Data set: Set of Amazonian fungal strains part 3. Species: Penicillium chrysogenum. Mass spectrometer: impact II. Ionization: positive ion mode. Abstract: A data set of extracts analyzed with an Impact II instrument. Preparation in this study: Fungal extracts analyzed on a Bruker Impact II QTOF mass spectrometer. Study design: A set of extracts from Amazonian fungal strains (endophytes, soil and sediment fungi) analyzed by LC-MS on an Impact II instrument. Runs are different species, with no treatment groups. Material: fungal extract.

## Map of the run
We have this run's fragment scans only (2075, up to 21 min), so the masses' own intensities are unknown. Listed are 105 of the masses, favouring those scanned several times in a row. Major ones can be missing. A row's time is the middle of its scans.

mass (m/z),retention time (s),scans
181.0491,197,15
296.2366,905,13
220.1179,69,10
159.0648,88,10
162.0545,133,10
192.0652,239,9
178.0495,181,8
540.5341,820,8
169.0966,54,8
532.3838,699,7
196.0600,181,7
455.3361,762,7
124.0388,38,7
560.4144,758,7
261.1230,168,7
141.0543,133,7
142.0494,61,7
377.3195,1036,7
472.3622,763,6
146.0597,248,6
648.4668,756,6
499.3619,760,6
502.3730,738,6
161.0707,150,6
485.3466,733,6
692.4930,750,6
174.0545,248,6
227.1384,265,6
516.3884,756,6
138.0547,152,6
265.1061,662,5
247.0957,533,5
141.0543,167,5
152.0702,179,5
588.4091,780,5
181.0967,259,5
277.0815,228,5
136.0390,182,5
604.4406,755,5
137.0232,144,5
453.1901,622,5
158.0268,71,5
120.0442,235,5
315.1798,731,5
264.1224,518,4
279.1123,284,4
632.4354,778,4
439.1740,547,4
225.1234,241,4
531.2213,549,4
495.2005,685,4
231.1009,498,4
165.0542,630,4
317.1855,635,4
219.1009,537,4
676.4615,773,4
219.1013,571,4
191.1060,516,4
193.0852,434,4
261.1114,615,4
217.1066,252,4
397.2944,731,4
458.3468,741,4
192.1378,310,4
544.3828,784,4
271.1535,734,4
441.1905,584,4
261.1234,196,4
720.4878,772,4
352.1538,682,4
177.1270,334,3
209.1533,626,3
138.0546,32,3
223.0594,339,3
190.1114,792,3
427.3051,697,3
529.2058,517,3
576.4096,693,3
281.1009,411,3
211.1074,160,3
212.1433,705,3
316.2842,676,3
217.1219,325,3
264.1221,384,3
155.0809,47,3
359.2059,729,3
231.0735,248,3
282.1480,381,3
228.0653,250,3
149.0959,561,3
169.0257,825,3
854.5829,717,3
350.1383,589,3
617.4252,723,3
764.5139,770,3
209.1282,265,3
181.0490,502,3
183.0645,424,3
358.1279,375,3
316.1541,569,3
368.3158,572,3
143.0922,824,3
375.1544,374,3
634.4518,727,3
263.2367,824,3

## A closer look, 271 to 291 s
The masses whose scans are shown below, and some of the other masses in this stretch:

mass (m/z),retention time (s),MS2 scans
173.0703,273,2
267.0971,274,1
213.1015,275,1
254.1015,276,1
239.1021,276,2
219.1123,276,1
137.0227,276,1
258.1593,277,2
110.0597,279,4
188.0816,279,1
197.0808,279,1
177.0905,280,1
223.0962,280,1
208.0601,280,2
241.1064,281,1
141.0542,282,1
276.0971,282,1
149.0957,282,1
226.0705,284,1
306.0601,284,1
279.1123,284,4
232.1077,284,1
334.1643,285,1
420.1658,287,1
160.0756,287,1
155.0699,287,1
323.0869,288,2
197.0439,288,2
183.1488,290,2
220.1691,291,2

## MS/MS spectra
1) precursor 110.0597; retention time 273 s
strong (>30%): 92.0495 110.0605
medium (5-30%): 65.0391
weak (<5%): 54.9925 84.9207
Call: Ion C6H8NO+, likely [M+H]+ of C6H7NO; structure open. Estimated probability 0.92.
Assigned peaks:
  m/z 110.0605 C6H8NO+ (precursor)
  m/z 92.0495 C6H6N+ loss of H2O
  m/z 65.0391 C5H5+ loss of CH3NO
Structure candidates for C6H7NO [M+H]+, most likely first:
  2-aminophenol, Nc1ccccc1O, p=0.22
  something else, p=0.78

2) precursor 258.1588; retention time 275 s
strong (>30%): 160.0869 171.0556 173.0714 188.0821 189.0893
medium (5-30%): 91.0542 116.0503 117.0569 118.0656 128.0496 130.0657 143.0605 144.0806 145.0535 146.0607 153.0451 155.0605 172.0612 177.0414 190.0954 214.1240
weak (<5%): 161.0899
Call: Candidate ion formulas, none certain: C15H20N3O+, score 0.76. Top candidate: [M+H]+ of C15H19N3O. Under C15H20N3O+: peaks explained: 214.1240 C14H16NO+, 188.0821 C10H10N3O+, 173.0714 C10H9N2O+, 171.0556 C10H7N2O+, 160.0869 C9H10N3+, 155.0605 C10H7N2+, 146.0607 C9H8NO+, 144.0806 C10H10N+, 143.0605 C9H7N2+, 130.0657 C9H8N+, 128.0496 C9H6N+, 118.0656 C8H8N+, 116.0503 C8H6N+, 91.0542 C7H7+. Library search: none.

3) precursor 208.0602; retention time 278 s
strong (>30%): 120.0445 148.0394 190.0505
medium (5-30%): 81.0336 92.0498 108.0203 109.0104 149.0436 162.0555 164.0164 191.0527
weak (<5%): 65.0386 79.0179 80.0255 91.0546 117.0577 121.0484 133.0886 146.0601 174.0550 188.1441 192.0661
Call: Ion C10H10NO4+, likely [M+H]+ of C10H9NO4; structure open. Estimated probability 0.97.
Assigned peaks:
  m/z 190.0505 C10H8NO3+ loss of H2O
  m/z 162.0555 C9H8NO2+ loss of CH2O2
  m/z 148.0394 C8H6NO2+ loss of C2H4O2
  m/z 146.0601 C9H8NO+ loss of CH2O3
  m/z 120.0445 C7H6NO+ loss of C3H4O3
  m/z 92.0498 C6H6N+
  m/z 81.0336 C5H5O+
  m/z 65.0386 C5H5+

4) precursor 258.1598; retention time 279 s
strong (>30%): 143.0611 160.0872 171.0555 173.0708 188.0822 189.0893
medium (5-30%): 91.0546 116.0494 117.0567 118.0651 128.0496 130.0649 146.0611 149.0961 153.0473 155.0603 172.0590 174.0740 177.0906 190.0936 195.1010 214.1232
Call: Fragments with one fitting formula: 130.0649 C9H8N+, 128.0496 C9H6N+, 118.0651 C8H8N+, 116.0494 C8H6N+, 91.0546 C7H7+. Candidate ion formulas, none certain: C15H20N3O+, score 0.40. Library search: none.

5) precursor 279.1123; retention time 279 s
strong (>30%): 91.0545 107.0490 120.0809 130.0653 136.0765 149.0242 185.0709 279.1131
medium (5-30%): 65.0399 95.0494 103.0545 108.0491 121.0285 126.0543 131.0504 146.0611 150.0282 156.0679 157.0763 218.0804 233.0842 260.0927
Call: Ion C17H15N2O2+, likely [M+H]+ of C17H14N2O2; structure open. A better scan would help confirm this. Estimated probability 0.76.
Assigned peaks:
  m/z 279.1131 C17H15N2O2+ (precursor)
  m/z 233.0842 C16H11NO+•
  m/z 185.0709 C11H9N2O+ loss of C6H6O
  m/z 157.0763 C10H9N2+
  m/z 156.0679 C10H8N2+•
  m/z 146.0611 C9H8NO+
  m/z 136.0765 C8H10NO+
  m/z 130.0653 C9H8N+
  m/z 126.0543 C6H8NO2+
  m/z 121.0285 C7H5O2+
  m/z 120.0809 C8H10N+
  m/z 107.0490 C7H7O+
  m/z 103.0545 C8H7+
  m/z 95.0494 C6H7O+
  m/z 91.0545 C7H7+

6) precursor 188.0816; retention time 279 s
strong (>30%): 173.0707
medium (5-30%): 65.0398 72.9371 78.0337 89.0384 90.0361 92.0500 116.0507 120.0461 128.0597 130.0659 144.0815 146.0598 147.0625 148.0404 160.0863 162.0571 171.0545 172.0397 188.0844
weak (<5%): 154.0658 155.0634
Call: Ion C10H10N3O+, likely [M+H]+ of C10H9N3O; structure open.

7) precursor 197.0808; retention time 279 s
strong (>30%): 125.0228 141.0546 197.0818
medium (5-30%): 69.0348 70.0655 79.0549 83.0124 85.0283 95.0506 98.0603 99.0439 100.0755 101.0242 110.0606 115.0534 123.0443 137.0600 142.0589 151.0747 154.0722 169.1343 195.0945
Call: Fragments with one fitting formula: 123.0443 C7H7O2+, 101.0242 C4H5O3+, 85.0283 C4H5O2+, 83.0124 C4H3O2+, 79.0549 C6H7+. No formula scored well. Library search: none.

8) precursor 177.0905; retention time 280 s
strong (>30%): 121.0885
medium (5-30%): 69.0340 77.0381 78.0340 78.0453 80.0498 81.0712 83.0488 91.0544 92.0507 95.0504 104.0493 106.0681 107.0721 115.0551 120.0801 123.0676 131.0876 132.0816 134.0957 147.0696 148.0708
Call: Fragments with one fitting formula: 132.0816 C9H10N+, 120.0801 C8H10N+, 115.0551 C9H7+, 104.0493 C7H6N+, 91.0544 C7H7+, 77.0381 C6H5+, 69.0340 C4H5O+. Often a marker: 120.0801 (phenylalanine immonium), 91.0544 (benzyl or tropylium); isomers are possible. No formula scored well. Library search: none.

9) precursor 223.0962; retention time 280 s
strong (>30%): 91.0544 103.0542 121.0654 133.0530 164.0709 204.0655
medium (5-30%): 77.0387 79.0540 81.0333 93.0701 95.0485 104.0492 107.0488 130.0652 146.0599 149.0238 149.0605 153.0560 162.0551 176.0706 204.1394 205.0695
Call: Ion C12H15O4+, likely [M+H]+ of C12H14O4; structure open. Estimated probability 0.72.
Assigned peaks:
  m/z 149.0605 C9H9O2+ loss of C3H6O2
  m/z 149.0238 C8H5O3+ loss of C4H10O
  m/z 121.0654 C8H9O+
  m/z 107.0488 C7H7O+
  m/z 103.0542 C8H7+
  m/z 95.0485 C6H7O+
  m/z 93.0701 C7H9+
  m/z 91.0544 C7H7+
  m/z 81.0333 C5H5O+
  m/z 79.0540 C6H7+
  m/z 77.0387 C6H5+

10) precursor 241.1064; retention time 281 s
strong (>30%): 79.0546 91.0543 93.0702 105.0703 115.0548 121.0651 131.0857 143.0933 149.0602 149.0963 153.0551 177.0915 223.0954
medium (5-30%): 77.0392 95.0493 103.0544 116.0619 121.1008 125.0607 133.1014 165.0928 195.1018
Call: Ion C12H17O5+, likely [M+H]+ of C12H16O5; structure open. Estimated probability 0.99.
Assigned peaks:
  m/z 223.0954 C12H15O4+ loss of H2O
  m/z 195.1018 C11H15O3+ loss of CH2O2
  m/z 177.0915 C11H13O2+ loss of CH2O2 + H2O
  m/z 153.0551 C8H9O3+ loss of C4H8O2
  m/z 149.0963 C10H13O+ loss of C2H4O4
  m/z 149.0602 C9H9O2+ loss of C3H8O3
  m/z 133.1014 C10H13+
  m/z 131.0857 C10H11+
  m/z 125.0607 C7H9O2+
  m/z 121.1008 C9H13+
  m/z 121.0651 C8H9O+
  m/z 116.0619 C9H8+•
  m/z 115.0548 C9H7+
  m/z 105.0703 C8H9+
  m/z 103.0544 C8H7+
  m/z 95.0493 C6H7O+
  m/z 93.0702 C7H9+
  m/z 91.0543 C7H7+
  m/z 79.0546 C6H7+
  m/z 77.0392 C6H5+
Structure candidates for C12H16O5 [M+H]+, most likely first:
  Cycloepoxylactone, CCCC1CC2=C(C(=O)O1)C(O)C1OC1C2O, p=0.04
  CMPF, CCCc1oc(CCC(=O)O)c(C(=O)O)c1C, p=0.04
  Vibralactone Z2, CC(C)(O)C1CC(CC2=CC(=O)OC2)C(=O)O1, p=0.04
  something else, p=0.88

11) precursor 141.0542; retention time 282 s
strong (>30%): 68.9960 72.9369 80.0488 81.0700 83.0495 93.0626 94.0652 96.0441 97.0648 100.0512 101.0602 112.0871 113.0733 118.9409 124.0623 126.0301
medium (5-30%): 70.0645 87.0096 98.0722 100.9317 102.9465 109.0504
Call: Losses from the precursor: CO2 to 97.0648. Fragments with one fitting formula: 101.0602 C5H9O2+, 83.0495 C5H7O+, 81.0700 C6H9+, 80.0488 C5H6N+. No formula scored well. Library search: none.

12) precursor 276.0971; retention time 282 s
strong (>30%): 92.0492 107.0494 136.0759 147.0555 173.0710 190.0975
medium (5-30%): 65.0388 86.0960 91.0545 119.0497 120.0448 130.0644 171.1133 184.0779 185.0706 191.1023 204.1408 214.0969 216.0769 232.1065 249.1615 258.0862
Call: [M+H]+ of C13H13N3O4; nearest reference CC(NC(=O)CC(=O)O)c1nc(=O)c2ccccc2[nH]1, or a close isomer. Compound class: Diazanaphthalenes.
Assigned peaks:
  m/z 258.0862 C13H12N3O3+ loss of H2O
  m/z 216.0769 C11H10N3O2+ loss of C2H4O2
  m/z 214.0969 C12H12N3O+ loss of CH2O3
  m/z 190.0975 C10H12N3O+ loss of C3H2O3
  m/z 173.0710 C10H9N2O+
  m/z 147.0555 C8H7N2O+
  m/z 130.0644 C9H8N+
  m/z 120.0448 C7H6NO+
  m/z 92.0492 C6H6N+

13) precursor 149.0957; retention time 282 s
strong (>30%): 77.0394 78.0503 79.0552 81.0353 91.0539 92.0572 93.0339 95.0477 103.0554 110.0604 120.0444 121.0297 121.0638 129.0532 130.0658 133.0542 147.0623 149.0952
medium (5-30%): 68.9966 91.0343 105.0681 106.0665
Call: Tentative composition C10H13O+. Some main peaks are unassigned, so the spectrum may be mixed.

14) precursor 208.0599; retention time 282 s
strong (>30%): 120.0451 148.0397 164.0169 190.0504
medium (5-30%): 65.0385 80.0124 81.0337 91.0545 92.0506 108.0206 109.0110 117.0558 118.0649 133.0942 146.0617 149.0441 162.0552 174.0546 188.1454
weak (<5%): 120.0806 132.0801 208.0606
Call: Ion C10H10NO4+, likely [M+H]+ of C10H9NO4; structure open. Estimated probability 0.97.
Assigned peaks:
  m/z 208.0606 C10H10NO4+ (precursor)
  m/z 190.0504 C10H8NO3+ loss of H2O
  m/z 162.0552 C9H8NO2+ loss of CH2O2
  m/z 148.0397 C8H6NO2+ loss of C2H4O2
  m/z 120.0806 C8H10N+ loss of C2O4
  m/z 120.0451 C7H6NO+ loss of C3H4O3
  m/z 118.0649 C8H8N+ loss of C2H2O4
  m/z 91.0545 C7H7+
  m/z 81.0337 C5H5O+
  m/z 80.0124 C4H2NO+
  m/z 65.0385 C5H5+

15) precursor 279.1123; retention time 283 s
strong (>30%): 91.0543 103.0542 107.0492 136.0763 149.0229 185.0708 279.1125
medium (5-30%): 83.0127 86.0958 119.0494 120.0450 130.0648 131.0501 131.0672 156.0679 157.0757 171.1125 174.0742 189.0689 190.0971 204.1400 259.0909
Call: Ion C17H15N2O2+, likely [M+H]+ of C17H14N2O2; structure open. A better scan would help confirm this. Estimated probability 0.78.
Assigned peaks:
  m/z 279.1125 C17H15N2O2+ (precursor)
  m/z 189.0689 C15H9+ loss of C2H6N2O2
  m/z 185.0708 C11H9N2O+ loss of C6H6O
  m/z 157.0757 C10H9N2+
  m/z 156.0679 C10H8N2+•
  m/z 136.0763 C8H10NO+
  m/z 131.0501 C9H7O+
  m/z 130.0648 C9H8N+
  m/z 120.0450 C7H6NO+
  m/z 119.0494 C8H7O+
  m/z 107.0492 C7H7O+
  m/z 103.0542 C8H7+
  m/z 91.0543 C7H7+
  m/z 83.0127 C4H3O2+

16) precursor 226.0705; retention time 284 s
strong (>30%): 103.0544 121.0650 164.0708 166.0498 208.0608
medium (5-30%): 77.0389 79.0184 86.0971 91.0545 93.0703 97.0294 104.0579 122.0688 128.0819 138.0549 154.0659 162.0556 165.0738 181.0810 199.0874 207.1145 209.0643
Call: Ion C10H12NO5+, likely [M+H]+ of C10H11NO5; structure open. Estimated probability 0.86.
Assigned peaks:
  m/z 208.0608 C10H10NO4+ loss of H2O
  m/z 166.0498 C8H8NO3+ loss of C2H4O2
  m/z 164.0708 C9H10NO2+ loss of CH2O3
  m/z 162.0556 C9H8NO2+ loss of CH2O2 + H2O
  m/z 138.0549 C7H8NO2+ loss of C3H4O3
  m/z 121.0650 C8H9O+
  m/z 103.0544 C8H7+
  m/z 97.0294 C5H5O2+
  m/z 93.0703 C7H9+
  m/z 91.0545 C7H7+
  m/z 79.0184 C5H3O+
  m/z 77.0389 C6H5+

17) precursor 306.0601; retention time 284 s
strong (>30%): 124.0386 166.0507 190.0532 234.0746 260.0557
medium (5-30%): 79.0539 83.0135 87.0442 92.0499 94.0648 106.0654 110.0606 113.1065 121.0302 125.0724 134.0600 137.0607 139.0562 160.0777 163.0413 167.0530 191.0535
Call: Tentative composition C14H12NO7+. Estimated probability 0.58.
Assigned peaks:
  m/z 260.0557 C13H10NO5+ loss of CH2O2
  m/z 166.0507 C8H8NO3+
  m/z 137.0607 C8H9O2+
  m/z 134.0600 C8H8NO+
  m/z 124.0386 C6H6NO2+
  m/z 110.0606 C6H8NO+
  m/z 106.0654 C7H8N+
  m/z 94.0648 C6H8N+
  m/z 92.0499 C6H6N+
  m/z 87.0442 C4H7O2+
  m/z 83.0135 C4H3O2+
  m/z 79.0539 C6H7+

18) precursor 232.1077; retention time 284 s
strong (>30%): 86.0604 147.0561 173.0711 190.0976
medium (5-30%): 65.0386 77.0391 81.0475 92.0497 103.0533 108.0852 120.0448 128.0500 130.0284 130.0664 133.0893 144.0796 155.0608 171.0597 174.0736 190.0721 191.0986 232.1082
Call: Ion C12H14N3O2+, likely [M+H]+ of C12H13N3O2; structure open. Estimated probability 0.94.
Assigned peaks:
  m/z 232.1082 C12H14N3O2+ (precursor)
  m/z 190.0976 C10H12N3O+ loss of C2H2O
  m/z 173.0711 C10H9N2O+ loss of C2H5NO
  m/z 155.0608 C10H7N2+ loss of C2H7NO2
  m/z 147.0561 C8H7N2O+ loss of C4H7NO
  m/z 128.0500 C9H6N+
  m/z 120.0448 C7H6NO+
  m/z 92.0497 C6H6N+
  m/z 86.0604 C4H8NO+
  m/z 77.0391 C6H5+
  m/z 65.0386 C5H5+
Structure candidates for C12H13N3O2 [M+H]+, most likely first:
  N-[1-(4-oxo-3H-quinazolin-2-yl)ethyl]acetamide, CC(=O)NC(C)c1nc2ccccc2c(=O)[nH]1, p=0.38
  something else, p=0.62

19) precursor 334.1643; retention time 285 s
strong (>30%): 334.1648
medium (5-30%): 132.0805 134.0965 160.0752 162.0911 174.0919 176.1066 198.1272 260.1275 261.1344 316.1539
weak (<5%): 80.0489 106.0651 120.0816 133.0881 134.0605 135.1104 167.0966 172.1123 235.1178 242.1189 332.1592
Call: Ion C18H24NO5+, likely [M+H]+ of C18H23NO5; structure open. Estimated probability 0.83.
Assigned peaks:
  m/z 316.1539 C18H22NO4+ loss of H2O
  m/z 260.1275 C15H18NO3+ loss of C3H6O2
  m/z 242.1189 C15H16NO2+ loss of C3H8O3
  m/z 198.1272 C14H16N+
  m/z 176.1066 C11H14NO+
  m/z 174.0919 C11H12NO+
  m/z 172.1123 C12H14N+
  m/z 162.0911 C10H12NO+
  m/z 160.0752 C10H10NO+
  m/z 134.0965 C9H12N+
  m/z 134.0605 C8H8NO+
  m/z 132.0805 C9H10N+
  m/z 120.0816 C8H10N+
  m/z 106.0651 C7H8N+
  m/z 80.0489 C5H6N+
Structure candidates for C18H23NO5 [M+H]+, most likely first:
  C#CCN1C(=O)C(CC(=O)O)CC2(C(=O)OCC)CCC(C)C=C12, p=0.16
  CC#CCN1C(=O)C(CC(=O)O)CC2(C(=O)OCC)CCCC=C12, p=0.12
  CCOC(=O)C12CCCC3=C1N(CC=C3C)C(=O)C(CC(=O)O)C2, p=0.03
  something else, p=0.69

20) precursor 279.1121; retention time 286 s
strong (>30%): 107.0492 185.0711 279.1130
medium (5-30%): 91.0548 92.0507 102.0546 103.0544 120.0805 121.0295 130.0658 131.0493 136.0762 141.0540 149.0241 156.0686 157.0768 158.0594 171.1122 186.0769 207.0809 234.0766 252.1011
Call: Ion C17H15N2O2+, likely [M+H]+ of C17H14N2O2; structure open. Estimated probability 0.83.
Assigned peaks:
  m/z 279.1130 C17H15N2O2+ (precursor)
  m/z 252.1011 C16H14NO2+ loss of HCN
  m/z 207.0809 C15H11O+ loss of C2H4N2O
  m/z 185.0711 C11H9N2O+ loss of C6H6O
  m/z 158.0594 C10H8NO+
  m/z 157.0768 C10H9N2+
  m/z 156.0686 C10H8N2+•
  m/z 136.0762 C8H10NO+
  m/z 131.0493 C9H7O+
  m/z 130.0658 C9H8N+
  m/z 120.0805 C8H10N+
  m/z 107.0492 C7H7O+
  m/z 103.0544 C8H7+
  m/z 102.0546 C4H8NO2+
  m/z 91.0548 C7H7+

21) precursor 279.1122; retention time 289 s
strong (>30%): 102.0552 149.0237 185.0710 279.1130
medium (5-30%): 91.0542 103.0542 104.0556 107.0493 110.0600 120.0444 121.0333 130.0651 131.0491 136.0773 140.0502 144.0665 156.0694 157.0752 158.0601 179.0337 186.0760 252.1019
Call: Ion C17H15N2O2+, likely [M+H]+ of C17H14N2O2; structure open. Estimated probability 0.83.
Assigned peaks:
  m/z 279.1130 C17H15N2O2+ (precursor)
  m/z 252.1019 C16H14NO2+ loss of HCN
  m/z 185.0710 C11H9N2O+ loss of C6H6O
  m/z 158.0601 C10H8NO+
  m/z 157.0752 C10H9N2+
  m/z 140.0502 C10H6N+
  m/z 131.0491 C9H7O+
  m/z 130.0651 C9H8N+
  m/z 120.0444 C7H6NO+
  m/z 110.0600 C6H8NO+
  m/z 107.0493 C7H7O+
  m/z 103.0542 C8H7+
  m/z 102.0552 C4H8NO2+
  m/z 91.0542 C7H7+

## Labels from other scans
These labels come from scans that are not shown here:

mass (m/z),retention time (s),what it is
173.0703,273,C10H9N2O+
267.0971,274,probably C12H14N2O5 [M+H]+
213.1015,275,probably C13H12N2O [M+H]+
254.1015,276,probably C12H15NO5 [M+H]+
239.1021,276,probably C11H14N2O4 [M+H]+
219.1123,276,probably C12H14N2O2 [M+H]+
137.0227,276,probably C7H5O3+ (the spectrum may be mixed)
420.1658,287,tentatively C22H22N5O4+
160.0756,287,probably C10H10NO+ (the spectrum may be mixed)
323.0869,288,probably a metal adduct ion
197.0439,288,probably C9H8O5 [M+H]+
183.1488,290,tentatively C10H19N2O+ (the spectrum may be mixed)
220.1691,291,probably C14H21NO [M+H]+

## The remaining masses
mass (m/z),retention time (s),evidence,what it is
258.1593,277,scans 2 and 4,unassigned
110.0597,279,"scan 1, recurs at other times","probably C6H7NO [M+H]+ (perhaps background, or a peak's tail)"
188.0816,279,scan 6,probably C10H9N3O [M+H]+
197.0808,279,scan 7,unassigned
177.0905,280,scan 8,unassigned
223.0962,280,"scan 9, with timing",probably [M+H-H2O]+ of the molecule that gives 241.1064 (C12H16O5)
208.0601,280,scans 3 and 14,probably C10H9NO4 [M+H]+
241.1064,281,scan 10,probably C12H16O5 [M+H]+
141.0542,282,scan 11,unassigned
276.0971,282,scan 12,"tentatively CC(NC(=O)CC(=O)O)c1nc(=O)c2ccccc2[nH]1 or an isomer, C13H13N3O4 [M+H]+"
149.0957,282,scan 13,tentatively C10H13O+ (the spectrum may be mixed)
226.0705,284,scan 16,probably C10H11NO5 [M+H]+
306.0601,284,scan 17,tentatively C14H12NO7+
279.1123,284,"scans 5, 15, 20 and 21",probably C17H14N2O2 [M+H]+
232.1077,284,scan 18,probably C12H13N3O2 [M+H]+
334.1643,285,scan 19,probably C18H23NO5 [M+H]+
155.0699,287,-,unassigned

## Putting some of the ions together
- At 281 s, 2 masses probably come from one molecule, C12H16O5: 241.1064 [M+H]+ and 223.0962 [M+H-H2O]+.